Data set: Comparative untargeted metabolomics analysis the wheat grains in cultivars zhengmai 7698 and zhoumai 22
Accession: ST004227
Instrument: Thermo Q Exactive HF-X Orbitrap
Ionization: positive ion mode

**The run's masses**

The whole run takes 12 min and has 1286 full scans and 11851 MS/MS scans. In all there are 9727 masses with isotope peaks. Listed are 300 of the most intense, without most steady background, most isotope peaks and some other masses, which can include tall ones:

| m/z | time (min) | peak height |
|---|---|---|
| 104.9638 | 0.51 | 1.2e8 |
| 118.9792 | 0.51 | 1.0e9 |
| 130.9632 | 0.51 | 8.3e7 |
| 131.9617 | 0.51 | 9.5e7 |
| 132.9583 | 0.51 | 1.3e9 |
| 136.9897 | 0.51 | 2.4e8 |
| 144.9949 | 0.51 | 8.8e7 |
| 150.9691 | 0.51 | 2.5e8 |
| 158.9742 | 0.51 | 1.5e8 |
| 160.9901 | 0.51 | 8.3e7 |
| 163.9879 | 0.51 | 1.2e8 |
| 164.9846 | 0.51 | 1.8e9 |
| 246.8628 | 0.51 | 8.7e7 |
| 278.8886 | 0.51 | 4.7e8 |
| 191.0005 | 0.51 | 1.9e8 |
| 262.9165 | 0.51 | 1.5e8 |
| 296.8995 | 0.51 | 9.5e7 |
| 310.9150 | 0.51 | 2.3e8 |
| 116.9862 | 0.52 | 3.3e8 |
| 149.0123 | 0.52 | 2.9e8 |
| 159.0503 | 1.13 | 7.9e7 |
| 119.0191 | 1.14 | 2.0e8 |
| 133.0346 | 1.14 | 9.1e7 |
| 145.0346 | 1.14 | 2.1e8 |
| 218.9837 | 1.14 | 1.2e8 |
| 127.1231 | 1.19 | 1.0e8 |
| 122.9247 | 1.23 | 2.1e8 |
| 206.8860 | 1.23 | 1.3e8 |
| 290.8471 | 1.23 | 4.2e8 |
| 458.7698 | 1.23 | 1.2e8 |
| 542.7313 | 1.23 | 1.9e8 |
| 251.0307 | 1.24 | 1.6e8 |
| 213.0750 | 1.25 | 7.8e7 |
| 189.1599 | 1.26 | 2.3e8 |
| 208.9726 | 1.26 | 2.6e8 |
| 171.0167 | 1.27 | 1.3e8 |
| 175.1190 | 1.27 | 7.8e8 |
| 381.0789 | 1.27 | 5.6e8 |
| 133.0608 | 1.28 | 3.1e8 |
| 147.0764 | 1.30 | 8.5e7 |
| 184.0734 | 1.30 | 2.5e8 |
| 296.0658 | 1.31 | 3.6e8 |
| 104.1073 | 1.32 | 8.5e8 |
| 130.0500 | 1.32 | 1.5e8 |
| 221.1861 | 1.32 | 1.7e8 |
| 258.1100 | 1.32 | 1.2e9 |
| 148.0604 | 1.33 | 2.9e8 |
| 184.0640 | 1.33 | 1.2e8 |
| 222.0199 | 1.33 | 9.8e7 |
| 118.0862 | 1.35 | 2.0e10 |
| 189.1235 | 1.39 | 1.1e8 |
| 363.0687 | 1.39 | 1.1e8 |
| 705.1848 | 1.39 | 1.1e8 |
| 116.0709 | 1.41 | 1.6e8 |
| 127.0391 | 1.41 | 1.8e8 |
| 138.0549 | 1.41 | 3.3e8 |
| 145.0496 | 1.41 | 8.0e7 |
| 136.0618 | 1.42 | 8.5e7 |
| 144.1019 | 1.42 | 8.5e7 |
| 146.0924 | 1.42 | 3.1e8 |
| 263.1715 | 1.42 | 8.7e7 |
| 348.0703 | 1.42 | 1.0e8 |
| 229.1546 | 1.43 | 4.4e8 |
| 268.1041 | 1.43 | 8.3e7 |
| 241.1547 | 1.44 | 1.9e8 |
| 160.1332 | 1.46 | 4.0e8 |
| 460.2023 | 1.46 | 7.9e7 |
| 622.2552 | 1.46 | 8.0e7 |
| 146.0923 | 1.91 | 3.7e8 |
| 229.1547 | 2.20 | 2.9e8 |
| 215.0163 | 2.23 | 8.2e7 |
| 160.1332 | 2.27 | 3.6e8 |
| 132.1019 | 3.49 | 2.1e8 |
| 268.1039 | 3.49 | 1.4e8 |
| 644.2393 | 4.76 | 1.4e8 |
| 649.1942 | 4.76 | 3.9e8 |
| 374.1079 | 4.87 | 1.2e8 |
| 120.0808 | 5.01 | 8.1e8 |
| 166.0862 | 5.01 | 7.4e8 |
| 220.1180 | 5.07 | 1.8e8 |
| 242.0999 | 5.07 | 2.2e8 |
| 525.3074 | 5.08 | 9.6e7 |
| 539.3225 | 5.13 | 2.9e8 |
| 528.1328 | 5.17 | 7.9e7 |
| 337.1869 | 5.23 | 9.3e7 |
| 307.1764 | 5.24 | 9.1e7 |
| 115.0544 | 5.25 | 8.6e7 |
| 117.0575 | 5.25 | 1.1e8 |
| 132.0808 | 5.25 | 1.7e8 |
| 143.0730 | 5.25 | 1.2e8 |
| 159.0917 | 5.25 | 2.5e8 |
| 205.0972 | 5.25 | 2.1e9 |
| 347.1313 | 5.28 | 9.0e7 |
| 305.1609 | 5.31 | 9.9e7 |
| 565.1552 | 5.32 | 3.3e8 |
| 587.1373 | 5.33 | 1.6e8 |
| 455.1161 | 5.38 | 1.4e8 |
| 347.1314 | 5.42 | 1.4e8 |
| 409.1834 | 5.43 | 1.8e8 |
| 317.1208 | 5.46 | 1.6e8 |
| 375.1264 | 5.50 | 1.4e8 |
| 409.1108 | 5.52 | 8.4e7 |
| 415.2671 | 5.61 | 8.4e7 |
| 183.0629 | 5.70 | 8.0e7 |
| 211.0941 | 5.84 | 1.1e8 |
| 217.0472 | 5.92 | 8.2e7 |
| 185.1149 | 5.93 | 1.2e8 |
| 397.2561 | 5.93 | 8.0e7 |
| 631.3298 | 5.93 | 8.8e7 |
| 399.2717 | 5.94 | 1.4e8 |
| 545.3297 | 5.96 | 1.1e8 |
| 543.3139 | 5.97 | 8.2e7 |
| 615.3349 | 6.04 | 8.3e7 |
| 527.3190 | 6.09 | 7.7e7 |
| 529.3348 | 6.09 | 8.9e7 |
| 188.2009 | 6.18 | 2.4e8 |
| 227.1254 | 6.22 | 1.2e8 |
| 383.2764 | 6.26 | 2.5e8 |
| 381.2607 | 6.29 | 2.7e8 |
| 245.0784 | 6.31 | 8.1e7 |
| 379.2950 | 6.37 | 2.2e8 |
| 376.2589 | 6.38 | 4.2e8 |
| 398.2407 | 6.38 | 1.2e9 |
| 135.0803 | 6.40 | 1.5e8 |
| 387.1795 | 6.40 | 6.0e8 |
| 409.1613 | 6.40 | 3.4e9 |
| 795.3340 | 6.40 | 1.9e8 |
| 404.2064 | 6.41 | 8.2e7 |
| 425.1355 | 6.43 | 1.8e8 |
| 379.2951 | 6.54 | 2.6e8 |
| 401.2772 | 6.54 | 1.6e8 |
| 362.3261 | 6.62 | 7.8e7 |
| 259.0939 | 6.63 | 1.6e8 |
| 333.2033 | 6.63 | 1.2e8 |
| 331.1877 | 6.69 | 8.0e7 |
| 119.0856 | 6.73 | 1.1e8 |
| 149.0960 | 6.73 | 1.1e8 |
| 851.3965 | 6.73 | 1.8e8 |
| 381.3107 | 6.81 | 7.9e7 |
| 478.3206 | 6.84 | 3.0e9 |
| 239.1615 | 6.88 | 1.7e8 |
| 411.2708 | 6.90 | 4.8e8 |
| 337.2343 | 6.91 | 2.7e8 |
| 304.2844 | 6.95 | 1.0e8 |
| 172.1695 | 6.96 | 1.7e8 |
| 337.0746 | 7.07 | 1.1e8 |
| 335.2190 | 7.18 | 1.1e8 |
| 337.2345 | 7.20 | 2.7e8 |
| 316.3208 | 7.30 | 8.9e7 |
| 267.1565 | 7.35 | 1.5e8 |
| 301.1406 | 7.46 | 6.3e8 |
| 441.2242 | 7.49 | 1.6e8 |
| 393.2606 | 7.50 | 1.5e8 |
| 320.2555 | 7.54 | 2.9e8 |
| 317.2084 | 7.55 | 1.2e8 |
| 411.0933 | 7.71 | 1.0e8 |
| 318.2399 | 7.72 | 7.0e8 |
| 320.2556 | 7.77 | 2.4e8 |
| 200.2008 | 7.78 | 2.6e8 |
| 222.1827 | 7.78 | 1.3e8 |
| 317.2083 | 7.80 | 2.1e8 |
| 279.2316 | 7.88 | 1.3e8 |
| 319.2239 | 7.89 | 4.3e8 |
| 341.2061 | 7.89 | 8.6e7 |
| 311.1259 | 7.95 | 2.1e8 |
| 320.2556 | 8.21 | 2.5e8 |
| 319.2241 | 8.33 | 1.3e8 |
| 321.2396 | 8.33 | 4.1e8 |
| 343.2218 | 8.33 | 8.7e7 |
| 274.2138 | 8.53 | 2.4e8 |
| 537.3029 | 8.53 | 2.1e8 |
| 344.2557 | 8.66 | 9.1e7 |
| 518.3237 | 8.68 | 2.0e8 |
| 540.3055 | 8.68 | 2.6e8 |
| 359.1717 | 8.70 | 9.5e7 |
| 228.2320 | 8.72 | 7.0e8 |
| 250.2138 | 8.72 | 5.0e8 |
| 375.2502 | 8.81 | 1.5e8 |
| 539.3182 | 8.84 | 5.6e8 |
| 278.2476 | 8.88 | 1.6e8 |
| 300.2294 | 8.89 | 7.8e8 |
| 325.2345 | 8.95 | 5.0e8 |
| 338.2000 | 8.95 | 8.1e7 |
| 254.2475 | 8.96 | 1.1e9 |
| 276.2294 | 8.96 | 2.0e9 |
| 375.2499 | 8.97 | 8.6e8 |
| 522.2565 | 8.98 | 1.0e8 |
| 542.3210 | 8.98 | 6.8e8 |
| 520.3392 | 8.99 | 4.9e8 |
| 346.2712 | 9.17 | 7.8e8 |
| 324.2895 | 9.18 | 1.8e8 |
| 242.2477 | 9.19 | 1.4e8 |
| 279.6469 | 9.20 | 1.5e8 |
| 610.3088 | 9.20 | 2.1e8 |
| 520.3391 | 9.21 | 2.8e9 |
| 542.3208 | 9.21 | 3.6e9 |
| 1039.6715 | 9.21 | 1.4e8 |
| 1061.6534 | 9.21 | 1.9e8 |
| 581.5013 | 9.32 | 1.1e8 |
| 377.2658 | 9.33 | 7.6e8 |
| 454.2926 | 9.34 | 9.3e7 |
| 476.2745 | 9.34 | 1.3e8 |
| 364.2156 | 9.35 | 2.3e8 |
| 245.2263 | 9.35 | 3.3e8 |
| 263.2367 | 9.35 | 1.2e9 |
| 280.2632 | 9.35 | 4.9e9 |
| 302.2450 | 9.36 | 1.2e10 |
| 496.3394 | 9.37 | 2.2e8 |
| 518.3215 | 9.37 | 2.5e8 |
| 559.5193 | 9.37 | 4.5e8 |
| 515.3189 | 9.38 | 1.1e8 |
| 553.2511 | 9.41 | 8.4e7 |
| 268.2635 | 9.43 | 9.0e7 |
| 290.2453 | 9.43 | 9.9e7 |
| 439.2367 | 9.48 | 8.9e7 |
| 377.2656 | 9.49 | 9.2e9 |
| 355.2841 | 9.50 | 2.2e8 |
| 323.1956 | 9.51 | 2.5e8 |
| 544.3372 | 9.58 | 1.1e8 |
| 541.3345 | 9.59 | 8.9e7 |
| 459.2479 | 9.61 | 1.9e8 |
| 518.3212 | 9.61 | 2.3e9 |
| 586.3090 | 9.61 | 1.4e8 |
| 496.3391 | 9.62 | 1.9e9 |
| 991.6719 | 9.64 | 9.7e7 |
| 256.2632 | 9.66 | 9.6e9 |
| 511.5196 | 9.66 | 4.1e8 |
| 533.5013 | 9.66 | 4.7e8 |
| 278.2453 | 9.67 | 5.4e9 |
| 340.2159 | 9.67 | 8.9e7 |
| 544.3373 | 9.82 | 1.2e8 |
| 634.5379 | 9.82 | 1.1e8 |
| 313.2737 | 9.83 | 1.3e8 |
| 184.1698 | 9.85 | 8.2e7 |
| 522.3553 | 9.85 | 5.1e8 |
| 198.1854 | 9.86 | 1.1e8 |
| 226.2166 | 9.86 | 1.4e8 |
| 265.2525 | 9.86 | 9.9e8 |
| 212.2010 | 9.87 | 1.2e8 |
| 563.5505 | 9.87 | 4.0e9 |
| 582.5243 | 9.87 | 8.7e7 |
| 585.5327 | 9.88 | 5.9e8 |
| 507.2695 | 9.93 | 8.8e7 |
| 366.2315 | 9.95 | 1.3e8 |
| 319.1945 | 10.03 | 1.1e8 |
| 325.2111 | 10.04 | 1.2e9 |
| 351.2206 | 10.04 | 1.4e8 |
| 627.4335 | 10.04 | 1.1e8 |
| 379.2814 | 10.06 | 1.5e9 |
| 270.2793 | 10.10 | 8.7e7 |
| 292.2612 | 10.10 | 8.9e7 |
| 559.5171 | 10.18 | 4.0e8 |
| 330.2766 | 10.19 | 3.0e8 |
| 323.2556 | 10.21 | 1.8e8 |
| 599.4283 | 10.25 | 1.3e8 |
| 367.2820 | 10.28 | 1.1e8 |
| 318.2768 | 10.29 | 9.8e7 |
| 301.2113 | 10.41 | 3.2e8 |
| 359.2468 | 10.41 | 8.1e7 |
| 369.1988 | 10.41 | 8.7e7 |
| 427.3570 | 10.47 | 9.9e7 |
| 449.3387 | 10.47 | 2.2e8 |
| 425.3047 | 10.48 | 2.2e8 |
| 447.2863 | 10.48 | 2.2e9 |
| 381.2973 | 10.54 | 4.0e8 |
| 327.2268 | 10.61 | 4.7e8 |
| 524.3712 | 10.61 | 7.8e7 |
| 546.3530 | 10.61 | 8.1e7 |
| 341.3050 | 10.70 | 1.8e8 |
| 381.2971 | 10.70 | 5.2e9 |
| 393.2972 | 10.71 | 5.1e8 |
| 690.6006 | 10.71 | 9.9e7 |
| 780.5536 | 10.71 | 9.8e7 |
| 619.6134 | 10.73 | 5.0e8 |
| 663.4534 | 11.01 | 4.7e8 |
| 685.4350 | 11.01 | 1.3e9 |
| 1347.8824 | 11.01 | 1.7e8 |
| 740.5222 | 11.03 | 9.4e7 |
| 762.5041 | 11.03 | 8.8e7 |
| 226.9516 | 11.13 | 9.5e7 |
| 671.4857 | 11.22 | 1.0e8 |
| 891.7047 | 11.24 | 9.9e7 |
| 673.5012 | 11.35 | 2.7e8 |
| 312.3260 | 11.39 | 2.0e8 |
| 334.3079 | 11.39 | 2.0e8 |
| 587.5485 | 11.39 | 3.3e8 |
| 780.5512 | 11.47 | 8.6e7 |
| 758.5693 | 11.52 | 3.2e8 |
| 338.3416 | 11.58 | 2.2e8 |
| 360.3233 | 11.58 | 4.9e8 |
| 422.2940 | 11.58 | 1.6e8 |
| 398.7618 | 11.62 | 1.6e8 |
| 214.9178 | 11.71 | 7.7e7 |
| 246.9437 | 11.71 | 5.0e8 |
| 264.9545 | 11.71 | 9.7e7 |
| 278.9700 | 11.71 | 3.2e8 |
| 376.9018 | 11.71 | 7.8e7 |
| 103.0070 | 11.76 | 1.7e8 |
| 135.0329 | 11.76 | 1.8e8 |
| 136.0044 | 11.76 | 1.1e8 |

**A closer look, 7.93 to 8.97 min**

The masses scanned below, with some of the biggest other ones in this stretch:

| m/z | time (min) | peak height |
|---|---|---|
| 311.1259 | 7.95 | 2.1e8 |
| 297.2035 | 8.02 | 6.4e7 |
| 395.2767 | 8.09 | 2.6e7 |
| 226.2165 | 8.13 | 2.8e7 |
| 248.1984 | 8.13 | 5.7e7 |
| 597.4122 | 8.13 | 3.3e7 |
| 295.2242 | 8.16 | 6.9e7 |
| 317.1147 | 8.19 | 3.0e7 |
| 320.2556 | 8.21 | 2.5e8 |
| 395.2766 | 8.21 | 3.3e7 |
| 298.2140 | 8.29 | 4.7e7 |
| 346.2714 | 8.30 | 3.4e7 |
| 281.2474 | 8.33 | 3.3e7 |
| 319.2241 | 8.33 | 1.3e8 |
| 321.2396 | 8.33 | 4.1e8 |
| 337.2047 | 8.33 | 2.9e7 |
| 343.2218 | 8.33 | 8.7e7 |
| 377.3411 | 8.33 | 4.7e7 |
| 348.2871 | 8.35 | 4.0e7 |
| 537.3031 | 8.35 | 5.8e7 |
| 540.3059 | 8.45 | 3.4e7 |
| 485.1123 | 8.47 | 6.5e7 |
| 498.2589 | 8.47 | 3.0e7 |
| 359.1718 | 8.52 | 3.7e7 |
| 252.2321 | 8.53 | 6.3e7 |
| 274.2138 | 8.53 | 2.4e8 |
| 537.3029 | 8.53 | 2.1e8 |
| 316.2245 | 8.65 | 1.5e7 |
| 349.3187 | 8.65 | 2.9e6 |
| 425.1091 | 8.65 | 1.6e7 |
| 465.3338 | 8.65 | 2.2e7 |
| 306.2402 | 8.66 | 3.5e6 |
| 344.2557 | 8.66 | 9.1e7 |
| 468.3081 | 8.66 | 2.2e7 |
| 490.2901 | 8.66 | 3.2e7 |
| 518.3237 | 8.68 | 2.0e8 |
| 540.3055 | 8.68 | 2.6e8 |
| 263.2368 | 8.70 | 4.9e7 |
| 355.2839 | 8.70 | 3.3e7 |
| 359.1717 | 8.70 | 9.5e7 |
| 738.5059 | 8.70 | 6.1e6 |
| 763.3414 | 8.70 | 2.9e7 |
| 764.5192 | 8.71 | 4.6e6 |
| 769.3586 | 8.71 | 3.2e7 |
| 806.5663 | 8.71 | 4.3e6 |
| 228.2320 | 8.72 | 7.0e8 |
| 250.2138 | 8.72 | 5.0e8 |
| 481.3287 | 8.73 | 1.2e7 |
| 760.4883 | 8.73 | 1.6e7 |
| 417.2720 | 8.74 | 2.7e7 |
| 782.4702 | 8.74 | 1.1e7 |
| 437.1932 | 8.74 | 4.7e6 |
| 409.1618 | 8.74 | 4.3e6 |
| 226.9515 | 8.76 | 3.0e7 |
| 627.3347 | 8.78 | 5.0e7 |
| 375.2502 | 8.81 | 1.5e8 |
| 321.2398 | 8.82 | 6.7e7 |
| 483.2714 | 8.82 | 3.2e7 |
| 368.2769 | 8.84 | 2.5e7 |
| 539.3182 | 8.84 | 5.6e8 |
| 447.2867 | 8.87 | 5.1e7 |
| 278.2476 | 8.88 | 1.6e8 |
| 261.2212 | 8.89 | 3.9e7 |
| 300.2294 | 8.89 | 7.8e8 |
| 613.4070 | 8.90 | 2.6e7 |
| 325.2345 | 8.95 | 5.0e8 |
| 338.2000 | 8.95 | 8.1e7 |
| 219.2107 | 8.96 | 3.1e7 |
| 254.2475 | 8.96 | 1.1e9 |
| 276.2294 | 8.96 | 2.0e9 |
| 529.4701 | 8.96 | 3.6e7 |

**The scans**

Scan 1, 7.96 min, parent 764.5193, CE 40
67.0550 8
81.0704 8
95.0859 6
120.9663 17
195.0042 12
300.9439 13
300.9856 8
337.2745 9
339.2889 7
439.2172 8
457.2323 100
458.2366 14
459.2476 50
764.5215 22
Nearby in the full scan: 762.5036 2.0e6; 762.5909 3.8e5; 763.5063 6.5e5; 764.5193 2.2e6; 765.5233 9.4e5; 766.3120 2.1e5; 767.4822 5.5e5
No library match. No formula scored well. Low-mass fragments fit 95.0859 C7H11+, 81.0704 C6H9+, 67.0550 C5H7+.

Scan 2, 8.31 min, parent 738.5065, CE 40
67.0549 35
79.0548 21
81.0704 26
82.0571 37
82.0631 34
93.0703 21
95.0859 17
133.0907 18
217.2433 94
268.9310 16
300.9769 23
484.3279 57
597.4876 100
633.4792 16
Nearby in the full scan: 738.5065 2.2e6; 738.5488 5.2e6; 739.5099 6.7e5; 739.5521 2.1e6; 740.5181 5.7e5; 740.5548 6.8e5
The ion is C41H73NO8P+. The spectrum may be mixed.

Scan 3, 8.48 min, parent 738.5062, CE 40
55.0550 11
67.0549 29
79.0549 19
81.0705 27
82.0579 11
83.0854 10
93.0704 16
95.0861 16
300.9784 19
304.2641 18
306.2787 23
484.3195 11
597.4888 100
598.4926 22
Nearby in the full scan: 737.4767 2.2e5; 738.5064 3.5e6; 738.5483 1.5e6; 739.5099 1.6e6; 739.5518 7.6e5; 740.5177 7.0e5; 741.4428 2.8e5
Fragments are those of a phosphatidylethanolamine. Mass fits PE 36:5, C41H72NO8P, as [M+H]+. Only the total of carbons and double bonds is known.
Peak assignments: 55.0550: C4H7+; 67.0549: C5H7+; 79.0549: C6H7+; 81.0705: C6H9+; 83.0854: C6H11+; 93.0704: C7H9+; 95.0861: C7H11+; 304.2641: C20H34NO+; 484.3195: C26H47NO5P+; 597.4888: C39H65O4+

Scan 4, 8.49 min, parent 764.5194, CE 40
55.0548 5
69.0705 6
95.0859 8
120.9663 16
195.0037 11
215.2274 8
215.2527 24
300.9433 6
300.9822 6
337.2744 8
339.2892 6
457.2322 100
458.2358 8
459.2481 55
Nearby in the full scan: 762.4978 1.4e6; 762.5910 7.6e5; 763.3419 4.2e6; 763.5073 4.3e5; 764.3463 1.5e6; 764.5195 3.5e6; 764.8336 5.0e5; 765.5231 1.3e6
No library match. No formula scored well. Low-mass fragments fit 95.0859 C7H11+, 69.0705 C5H9+.

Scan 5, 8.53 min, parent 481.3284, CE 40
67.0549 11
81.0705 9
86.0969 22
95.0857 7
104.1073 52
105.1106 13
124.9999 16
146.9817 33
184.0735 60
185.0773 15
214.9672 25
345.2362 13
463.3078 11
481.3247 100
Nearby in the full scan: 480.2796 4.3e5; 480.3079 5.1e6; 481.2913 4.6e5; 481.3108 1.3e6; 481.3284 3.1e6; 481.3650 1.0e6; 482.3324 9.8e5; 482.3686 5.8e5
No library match. No formula scored well. Low-mass fragments fit 104.1073 C5H14NO+, 95.0857 C7H11+, 86.0969 C5H12N+, 81.0705 C6H9+, 67.0549 C5H7+. The spectrum may be mixed.

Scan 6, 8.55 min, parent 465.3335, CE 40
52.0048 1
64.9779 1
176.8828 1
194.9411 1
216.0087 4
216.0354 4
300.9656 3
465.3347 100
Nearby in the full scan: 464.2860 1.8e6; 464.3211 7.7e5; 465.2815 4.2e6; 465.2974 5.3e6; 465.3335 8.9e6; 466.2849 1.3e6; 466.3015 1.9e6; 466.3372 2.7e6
The ion is C29H46NaO3+. This ion alone may not settle the call. The spectrum may be mixed.

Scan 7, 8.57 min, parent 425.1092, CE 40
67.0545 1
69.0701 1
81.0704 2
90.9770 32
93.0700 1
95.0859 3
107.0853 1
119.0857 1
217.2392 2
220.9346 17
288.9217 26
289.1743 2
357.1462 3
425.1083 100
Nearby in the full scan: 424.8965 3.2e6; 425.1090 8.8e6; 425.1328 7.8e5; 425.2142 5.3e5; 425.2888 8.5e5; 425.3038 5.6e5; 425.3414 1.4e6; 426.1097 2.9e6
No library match. No formula scored well. Low-mass fragments fit 95.0859 C7H11+, 81.0704 C6H9+.

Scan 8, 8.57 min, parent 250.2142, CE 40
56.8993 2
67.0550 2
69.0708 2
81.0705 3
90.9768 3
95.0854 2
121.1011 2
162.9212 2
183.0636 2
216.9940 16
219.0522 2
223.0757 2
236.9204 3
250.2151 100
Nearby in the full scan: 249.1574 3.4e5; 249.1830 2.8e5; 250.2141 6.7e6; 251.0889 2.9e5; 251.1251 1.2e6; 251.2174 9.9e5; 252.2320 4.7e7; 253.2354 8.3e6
The ion is C14H29NNaO+. This ion alone may not settle the call.

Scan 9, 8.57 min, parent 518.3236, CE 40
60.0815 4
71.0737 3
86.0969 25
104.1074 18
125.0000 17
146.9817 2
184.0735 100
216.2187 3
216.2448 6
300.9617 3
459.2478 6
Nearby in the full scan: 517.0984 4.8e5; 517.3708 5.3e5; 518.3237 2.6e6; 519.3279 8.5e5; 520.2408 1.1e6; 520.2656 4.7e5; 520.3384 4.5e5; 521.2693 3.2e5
Probably LPC 18:3, C26H48NO7P, as [M+H]+. This ion alone may not settle the call. (p = 0.83).
Peak assignments: 60.0815: C3H10N+; 86.0969: C5H12N+; 104.1074: C5H14NO+; 125.0000: C2H6O4P+; 184.0735: C5H15NO4P+

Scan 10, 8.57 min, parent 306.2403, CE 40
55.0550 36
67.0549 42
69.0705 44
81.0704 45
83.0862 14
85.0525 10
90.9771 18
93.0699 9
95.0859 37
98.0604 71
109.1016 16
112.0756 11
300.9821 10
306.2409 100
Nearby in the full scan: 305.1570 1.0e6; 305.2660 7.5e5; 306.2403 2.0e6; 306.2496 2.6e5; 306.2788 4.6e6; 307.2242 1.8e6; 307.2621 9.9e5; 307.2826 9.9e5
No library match. No formula scored well. Low-mass fragments fit 109.1016 C8H13+, 98.0604 C5H8NO+, 95.0859 C7H11+, 93.0699 C7H9+, 83.0862 C6H11+, 81.0704 C6H9+, 69.0705 C5H9+, 67.0549 C5H7+, 55.0550 C4H7+. The spectrum may be mixed.

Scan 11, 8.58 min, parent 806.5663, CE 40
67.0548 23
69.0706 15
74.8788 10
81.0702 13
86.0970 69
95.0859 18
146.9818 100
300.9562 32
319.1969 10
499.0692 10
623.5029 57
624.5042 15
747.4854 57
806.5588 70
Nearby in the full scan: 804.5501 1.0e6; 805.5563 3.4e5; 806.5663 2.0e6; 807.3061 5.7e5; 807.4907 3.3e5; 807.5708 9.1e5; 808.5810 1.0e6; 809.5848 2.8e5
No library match. No formula scored well. Low-mass fragments fit 95.0859 C7H11+, 86.0970 C5H12N+, 81.0702 C6H9+, 69.0706 C5H9+, 67.0548 C5H7+.

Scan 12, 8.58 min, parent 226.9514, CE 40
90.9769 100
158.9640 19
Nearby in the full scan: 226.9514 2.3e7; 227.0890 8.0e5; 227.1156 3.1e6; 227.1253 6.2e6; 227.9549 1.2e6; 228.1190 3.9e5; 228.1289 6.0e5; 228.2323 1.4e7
Likely salt cluster ion. (p = 0.97)

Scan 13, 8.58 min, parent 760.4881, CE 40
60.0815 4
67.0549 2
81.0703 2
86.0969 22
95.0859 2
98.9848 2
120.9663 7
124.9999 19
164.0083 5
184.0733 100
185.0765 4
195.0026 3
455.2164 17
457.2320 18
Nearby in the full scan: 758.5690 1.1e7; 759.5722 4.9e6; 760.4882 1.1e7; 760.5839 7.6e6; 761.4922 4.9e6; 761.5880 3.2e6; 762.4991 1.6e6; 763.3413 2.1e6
Appears at about the same time as scan 3, and together they fit one molecule, C41H72NO8P, as [M+H]+ there and [M+Na]+ here. The ion is then C41H72NNaO8P+.
Peak assignments: 86.0969: C5H12N+; 164.0083: C2H8NNaO4P+; 455.2164: C21H37NaO7P+; 457.2320: C21H39NaO7P+

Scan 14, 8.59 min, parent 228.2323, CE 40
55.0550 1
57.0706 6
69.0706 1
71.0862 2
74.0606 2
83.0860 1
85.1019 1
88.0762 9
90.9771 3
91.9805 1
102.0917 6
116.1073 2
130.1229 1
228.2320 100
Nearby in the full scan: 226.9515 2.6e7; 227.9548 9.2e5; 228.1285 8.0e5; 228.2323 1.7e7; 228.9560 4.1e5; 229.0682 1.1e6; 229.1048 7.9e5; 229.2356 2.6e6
[M+H]+ of C14H29NO: Tetradecanamide, CCCCCCCCCCCCCC(N)=O, or an isomer much like it. (p = 0.92). Class: Fatty Acyls.
Peak assignments: 55.0550: C4H7+; 57.0706: C4H9+; 69.0706: C5H9+; 71.0862: C5H11+; 74.0606: C3H8NO+; 83.0860: C6H11+; 85.1019: C6H13+; 88.0762: C4H10NO+; 102.0917: C5H12NO+; 116.1073: C6H14NO+; 130.1229: C7H16NO+; 228.2320: C14H30NO+ precursor

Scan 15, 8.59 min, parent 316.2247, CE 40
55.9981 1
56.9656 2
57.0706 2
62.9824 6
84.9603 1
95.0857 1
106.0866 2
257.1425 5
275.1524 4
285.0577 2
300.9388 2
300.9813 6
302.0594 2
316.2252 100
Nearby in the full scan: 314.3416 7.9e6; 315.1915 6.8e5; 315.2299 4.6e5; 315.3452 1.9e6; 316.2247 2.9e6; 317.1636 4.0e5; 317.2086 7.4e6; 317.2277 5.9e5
The ion is C18H31NNaO2+. This ion alone may not settle the call.

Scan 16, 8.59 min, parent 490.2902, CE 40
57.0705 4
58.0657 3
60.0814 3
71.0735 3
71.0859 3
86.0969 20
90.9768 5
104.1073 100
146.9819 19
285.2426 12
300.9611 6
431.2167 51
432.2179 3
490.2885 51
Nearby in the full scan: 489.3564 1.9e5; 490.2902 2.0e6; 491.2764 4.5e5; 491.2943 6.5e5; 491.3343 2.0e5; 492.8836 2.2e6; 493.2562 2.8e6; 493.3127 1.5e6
C22H46NO7P, seen as [M+Na]+: LPC 14:0.
Peak assignments: 86.0969: C5H12N+; 104.1073: C5H14NO+; 146.9819: C2H5NaO4P+; 285.2426: C17H33O3+; 431.2167: C19H37NaO7P+; 490.2885: C22H46NNaO7P+ precursor

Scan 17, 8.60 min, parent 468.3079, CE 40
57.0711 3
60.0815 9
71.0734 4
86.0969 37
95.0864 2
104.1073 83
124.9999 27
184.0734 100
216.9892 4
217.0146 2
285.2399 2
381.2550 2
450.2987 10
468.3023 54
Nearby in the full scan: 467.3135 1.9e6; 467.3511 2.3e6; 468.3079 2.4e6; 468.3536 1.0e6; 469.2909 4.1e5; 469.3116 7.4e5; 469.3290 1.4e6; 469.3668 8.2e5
Appears at about the same time as scan 16, and together they fit one molecule, C22H46NO7P, as [M+Na]+ there and [M+H]+ here. [M+H]+ of LPC 14:0, C22H46NO7P (rule-based lipid annotation). The spectrum gives chain length, not branching or attachment site.
Peak assignments: 60.0815: C3H10N+; 86.0969: C5H12N+; 104.1073: C5H14NO+; 124.9999: C2H6O4P+; 184.0734: C5H15NO4P+; 450.2987: C22H45NO6P+

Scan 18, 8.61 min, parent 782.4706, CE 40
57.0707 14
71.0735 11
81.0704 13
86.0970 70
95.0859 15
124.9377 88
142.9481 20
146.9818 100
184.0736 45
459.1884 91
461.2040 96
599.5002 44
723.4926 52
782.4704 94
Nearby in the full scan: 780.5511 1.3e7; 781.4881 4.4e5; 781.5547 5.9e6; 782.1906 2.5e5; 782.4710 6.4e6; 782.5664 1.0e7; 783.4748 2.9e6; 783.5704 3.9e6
Elutes with scan 3, and together they fit one molecule, C41H72NO8P, as [M+H]+ there and [M+2Na-H]+ here. Without that clue: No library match. No formula scored well. Low-mass fragments fit 95.0859 C7H11+, 86.0970 C5H12N+, 81.0704 C6H9+, 57.0707 C4H9+. The spectrum may be mixed.

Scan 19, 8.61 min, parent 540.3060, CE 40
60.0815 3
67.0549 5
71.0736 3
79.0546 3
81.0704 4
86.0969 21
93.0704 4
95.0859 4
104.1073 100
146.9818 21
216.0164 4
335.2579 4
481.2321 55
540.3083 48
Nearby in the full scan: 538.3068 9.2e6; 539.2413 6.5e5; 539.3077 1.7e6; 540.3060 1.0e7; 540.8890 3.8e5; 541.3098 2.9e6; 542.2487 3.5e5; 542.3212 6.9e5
Appears at about the same time as scan 9, and the two masses fit one molecule, C26H48NO7P, as [M+H]+ there and [M+Na]+ here. That would make the ion C26H48NNaO7P+.
Peak assignments: 67.0549: C5H7+; 81.0704: C6H9+; 86.0969: C5H12N+; 95.0859: C7H11+; 104.1073: C5H14NO+; 146.9818: C2H5NaO4P+; 481.2321: C23H39NaO7P+; 540.3083: C26H48NNaO7P+ precursor

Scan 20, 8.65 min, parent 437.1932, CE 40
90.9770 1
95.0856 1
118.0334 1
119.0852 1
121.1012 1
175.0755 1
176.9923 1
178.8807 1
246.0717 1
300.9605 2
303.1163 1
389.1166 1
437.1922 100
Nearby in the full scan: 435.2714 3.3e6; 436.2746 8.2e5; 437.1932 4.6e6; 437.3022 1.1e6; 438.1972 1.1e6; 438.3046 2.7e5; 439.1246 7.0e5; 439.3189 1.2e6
Tentative composition C24H30NaO6+. This scan alone may not settle the call.

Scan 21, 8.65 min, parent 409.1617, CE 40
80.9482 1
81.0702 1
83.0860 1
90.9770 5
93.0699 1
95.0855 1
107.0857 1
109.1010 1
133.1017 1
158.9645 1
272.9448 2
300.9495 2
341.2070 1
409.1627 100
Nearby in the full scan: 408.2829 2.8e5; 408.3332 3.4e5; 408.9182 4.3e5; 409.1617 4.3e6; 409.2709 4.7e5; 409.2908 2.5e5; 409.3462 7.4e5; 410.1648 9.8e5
Tentative composition C22H26NaO6+. This scan alone may not settle the call.

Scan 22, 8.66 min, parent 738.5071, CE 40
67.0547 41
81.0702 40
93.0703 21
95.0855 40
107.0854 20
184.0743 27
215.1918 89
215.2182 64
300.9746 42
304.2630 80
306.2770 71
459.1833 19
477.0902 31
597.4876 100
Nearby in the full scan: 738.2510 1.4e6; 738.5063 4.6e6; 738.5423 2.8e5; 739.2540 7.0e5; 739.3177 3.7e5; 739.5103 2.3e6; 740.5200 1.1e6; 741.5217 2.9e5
Tentative composition C41H73NO8P+.

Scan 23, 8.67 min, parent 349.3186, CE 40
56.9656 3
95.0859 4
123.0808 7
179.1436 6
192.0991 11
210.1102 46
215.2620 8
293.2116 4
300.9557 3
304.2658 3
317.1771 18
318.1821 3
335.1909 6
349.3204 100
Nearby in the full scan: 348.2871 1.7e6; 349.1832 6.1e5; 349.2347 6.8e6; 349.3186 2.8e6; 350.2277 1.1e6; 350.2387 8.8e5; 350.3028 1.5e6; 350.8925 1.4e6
The ion is C20H42N2NaO+. This ion alone may not settle the call. The spectrum may be mixed.

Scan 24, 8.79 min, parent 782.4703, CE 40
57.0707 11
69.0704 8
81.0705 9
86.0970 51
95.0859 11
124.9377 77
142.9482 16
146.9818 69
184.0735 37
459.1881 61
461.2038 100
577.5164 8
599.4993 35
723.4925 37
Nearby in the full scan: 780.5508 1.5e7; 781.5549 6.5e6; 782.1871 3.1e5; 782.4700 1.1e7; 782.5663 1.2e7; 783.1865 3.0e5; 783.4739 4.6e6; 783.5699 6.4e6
This mass peaks at the same time as that of scan 3, and together they fit one molecule, C41H72NO8P, as [M+H]+ there and [M+2Na-H]+ here. Going by this scan only: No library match. No formula scored well. Low-mass fragments fit 95.0859 C7H11+, 86.0970 C5H12N+, 81.0705 C6H9+, 69.0704 C5H9+. The spectrum may be mixed.

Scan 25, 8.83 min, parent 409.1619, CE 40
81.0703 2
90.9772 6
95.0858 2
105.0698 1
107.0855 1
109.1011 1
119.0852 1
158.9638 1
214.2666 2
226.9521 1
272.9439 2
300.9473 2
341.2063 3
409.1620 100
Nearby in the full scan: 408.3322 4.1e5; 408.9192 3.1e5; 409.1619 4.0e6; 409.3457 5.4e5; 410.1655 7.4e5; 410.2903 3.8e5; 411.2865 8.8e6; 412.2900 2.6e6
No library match. No formula scored well. Low-mass fragments fit 109.1011 C8H13+, 107.0855 C8H11+, 105.0698 C8H9+, 95.0858 C7H11+, 81.0703 C6H9+.

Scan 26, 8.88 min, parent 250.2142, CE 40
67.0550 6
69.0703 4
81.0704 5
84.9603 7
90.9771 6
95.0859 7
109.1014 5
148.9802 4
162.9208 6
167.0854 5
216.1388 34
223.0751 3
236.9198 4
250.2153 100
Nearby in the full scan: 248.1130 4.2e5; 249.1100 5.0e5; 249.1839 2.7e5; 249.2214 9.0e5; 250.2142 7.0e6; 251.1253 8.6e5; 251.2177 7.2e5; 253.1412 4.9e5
This mass peaks at the same time as that of scan 14, and the two masses fit one molecule, C14H29NO, as [M+H]+ there and [M+Na]+ here. That would make the ion C14H29NNaO+.

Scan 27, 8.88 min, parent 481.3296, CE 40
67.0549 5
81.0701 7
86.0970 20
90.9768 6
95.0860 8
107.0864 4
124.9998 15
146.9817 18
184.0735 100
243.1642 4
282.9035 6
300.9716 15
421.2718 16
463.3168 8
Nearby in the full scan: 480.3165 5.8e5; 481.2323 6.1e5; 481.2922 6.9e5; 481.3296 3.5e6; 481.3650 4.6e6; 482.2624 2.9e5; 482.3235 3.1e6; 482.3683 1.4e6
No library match. No formula scored well. Low-mass fragments fit 95.0860 C7H11+, 86.0970 C5H12N+, 81.0701 C6H9+, 67.0549 C5H7+. The spectrum may be mixed.

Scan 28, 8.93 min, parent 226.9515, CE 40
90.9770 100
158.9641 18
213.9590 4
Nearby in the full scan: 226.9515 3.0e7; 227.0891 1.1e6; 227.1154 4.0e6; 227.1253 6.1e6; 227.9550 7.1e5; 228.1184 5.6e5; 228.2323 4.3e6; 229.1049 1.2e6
Likely salt cluster ion. This scan alone may not settle the call. (p = 0.95)

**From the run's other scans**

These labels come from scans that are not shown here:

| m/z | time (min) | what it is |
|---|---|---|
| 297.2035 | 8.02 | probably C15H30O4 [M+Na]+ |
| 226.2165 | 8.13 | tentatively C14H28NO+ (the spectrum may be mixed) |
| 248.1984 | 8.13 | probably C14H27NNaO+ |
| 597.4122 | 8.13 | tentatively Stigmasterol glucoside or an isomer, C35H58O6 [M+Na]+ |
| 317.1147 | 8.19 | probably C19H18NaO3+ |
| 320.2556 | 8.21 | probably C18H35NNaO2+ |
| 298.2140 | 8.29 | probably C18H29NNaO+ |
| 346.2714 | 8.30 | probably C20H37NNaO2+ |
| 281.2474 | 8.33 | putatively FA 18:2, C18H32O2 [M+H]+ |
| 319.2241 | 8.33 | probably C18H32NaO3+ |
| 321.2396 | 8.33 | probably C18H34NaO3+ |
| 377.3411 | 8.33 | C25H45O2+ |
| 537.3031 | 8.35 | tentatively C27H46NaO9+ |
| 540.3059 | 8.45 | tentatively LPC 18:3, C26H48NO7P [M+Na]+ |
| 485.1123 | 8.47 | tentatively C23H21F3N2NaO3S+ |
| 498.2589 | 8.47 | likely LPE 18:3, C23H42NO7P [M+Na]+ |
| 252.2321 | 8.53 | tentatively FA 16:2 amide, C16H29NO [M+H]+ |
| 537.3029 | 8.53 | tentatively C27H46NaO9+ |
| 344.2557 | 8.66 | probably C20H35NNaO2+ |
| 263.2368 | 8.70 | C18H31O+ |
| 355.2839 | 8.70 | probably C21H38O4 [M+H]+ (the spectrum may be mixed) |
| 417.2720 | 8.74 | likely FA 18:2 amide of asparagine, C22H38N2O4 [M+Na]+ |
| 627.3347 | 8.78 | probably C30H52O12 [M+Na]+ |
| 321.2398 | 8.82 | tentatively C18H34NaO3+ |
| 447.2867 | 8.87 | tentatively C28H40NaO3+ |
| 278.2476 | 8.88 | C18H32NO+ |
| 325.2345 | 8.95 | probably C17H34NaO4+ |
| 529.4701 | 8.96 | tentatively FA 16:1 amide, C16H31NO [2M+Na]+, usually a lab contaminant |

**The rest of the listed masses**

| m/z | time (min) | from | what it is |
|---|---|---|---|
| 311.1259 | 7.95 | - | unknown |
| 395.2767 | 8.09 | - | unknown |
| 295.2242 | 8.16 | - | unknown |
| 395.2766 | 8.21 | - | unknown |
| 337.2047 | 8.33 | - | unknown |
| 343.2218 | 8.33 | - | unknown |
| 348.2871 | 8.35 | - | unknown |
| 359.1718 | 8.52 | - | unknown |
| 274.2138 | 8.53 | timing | probably [M+Na]+ of the molecule that gives 252.2321 (tentatively FA 16:2 amide) |
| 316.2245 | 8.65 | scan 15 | probably C18H31NNaO2+ |
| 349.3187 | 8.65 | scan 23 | probably C20H42N2NaO+ (the spectrum may be mixed) |
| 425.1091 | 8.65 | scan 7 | unknown |
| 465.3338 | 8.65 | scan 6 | probably C29H46NaO3+ (the spectrum may be mixed) |
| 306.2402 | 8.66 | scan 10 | unknown |
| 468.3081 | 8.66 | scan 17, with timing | probably [M+H]+ of the molecule that gives 490.2901 (putatively LPC 14:0) |
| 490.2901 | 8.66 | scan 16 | putatively LPC 14:0, C22H46NO7P [M+Na]+ |
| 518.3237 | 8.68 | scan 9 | likely LPC 18:3, C26H48NO7P [M+H]+ |
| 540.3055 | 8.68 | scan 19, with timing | probably [M+Na]+ of the molecule that gives 518.3237 (likely LPC 18:3) |
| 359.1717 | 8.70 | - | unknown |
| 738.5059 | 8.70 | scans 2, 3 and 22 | PE 36:5, C41H72NO8P [M+H]+ |
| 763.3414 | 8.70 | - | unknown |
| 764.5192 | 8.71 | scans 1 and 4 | unknown |
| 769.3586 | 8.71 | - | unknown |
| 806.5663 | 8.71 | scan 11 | unknown |
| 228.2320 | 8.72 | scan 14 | Tetradecanamide or an isomer, C14H29NO [M+H]+, usually a lab contaminant |
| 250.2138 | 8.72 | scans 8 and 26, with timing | probably [M+Na]+ of the molecule that gives 228.2320 (Tetradecanamide or an isomer), usually a lab contaminant |
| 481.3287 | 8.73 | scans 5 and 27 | unknown |
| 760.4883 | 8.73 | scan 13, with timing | probably [M+Na]+ of the molecule that gives 738.5059 (PE 36:5) |
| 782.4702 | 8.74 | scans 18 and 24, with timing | probably [M+2Na-H]+ of the molecule that gives 738.5059 (PE 36:5) |
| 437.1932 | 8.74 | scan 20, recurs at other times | tentatively C24H30NaO6+ (perhaps background, or a peak's tail) |
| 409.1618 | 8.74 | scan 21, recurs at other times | tentatively C22H26NaO6+ (perhaps background, or a peak's tail) |
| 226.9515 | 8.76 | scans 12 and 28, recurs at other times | probably a salt cluster ion (perhaps background, or a peak's tail) |
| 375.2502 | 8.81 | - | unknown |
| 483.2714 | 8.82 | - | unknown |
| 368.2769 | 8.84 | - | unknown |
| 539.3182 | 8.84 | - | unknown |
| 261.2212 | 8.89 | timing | probably [M+H-NH3]+ of the molecule that gives 278.2476 (C18H31NO) |
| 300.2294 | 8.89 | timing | probably [M+Na]+ of the molecule that gives 278.2476 (C18H31NO) |
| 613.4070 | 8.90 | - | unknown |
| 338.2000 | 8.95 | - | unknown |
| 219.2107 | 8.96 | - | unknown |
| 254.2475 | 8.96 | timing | probably [M+H]+ of the molecule that gives 529.4701 (tentatively FA 16:1 amide), usually a lab contaminant |
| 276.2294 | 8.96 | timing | probably [M+Na]+ of the molecule that gives 529.4701 (tentatively FA 16:1 amide), usually a lab contaminant |

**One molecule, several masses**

- At 8.53 min, 2 masses probably come from one molecule, tentatively FA 16:2 amide (C16H29NO): 252.2321 [M+H]+ and 274.2138 [M+Na]+.
- At 8.66 min, 2 masses probably come from one molecule, putatively LPC 14:0 (C22H46NO7P): 490.2901 [M+Na]+ and 468.3081 [M+H]+.
- At 8.68 min, 2 masses probably come from one molecule, likely LPC 18:3 (C26H48NO7P): 518.3237 [M+H]+ and 540.3055 [M+Na]+.
- At 8.70 min, 3 masses probably come from one molecule, PE 36:5 (C41H72NO8P): 738.5059 [M+H]+, 760.4883 [M+Na]+ and 782.4702 [M+2Na-H]+.
- At 8.72 min, 2 masses probably come from one molecule, Tetradecanamide or an isomer (C14H29NO), usually a lab contaminant: 228.2320 [M+H]+ and 250.2138 [M+Na]+.
- At 8.88 min, 3 masses probably come from one molecule, C18H31NO: 278.2476 [M+H]+, 300.2294 [M+Na]+ and 261.2212 [M+H-NH3]+.
- At 8.96 min, 3 masses probably come from one molecule, tentatively FA 16:1 amide (C16H31NO), usually a lab contaminant: 529.4701 [2M+Na]+, 254.2475 [M+H]+ and 276.2294 [M+Na]+.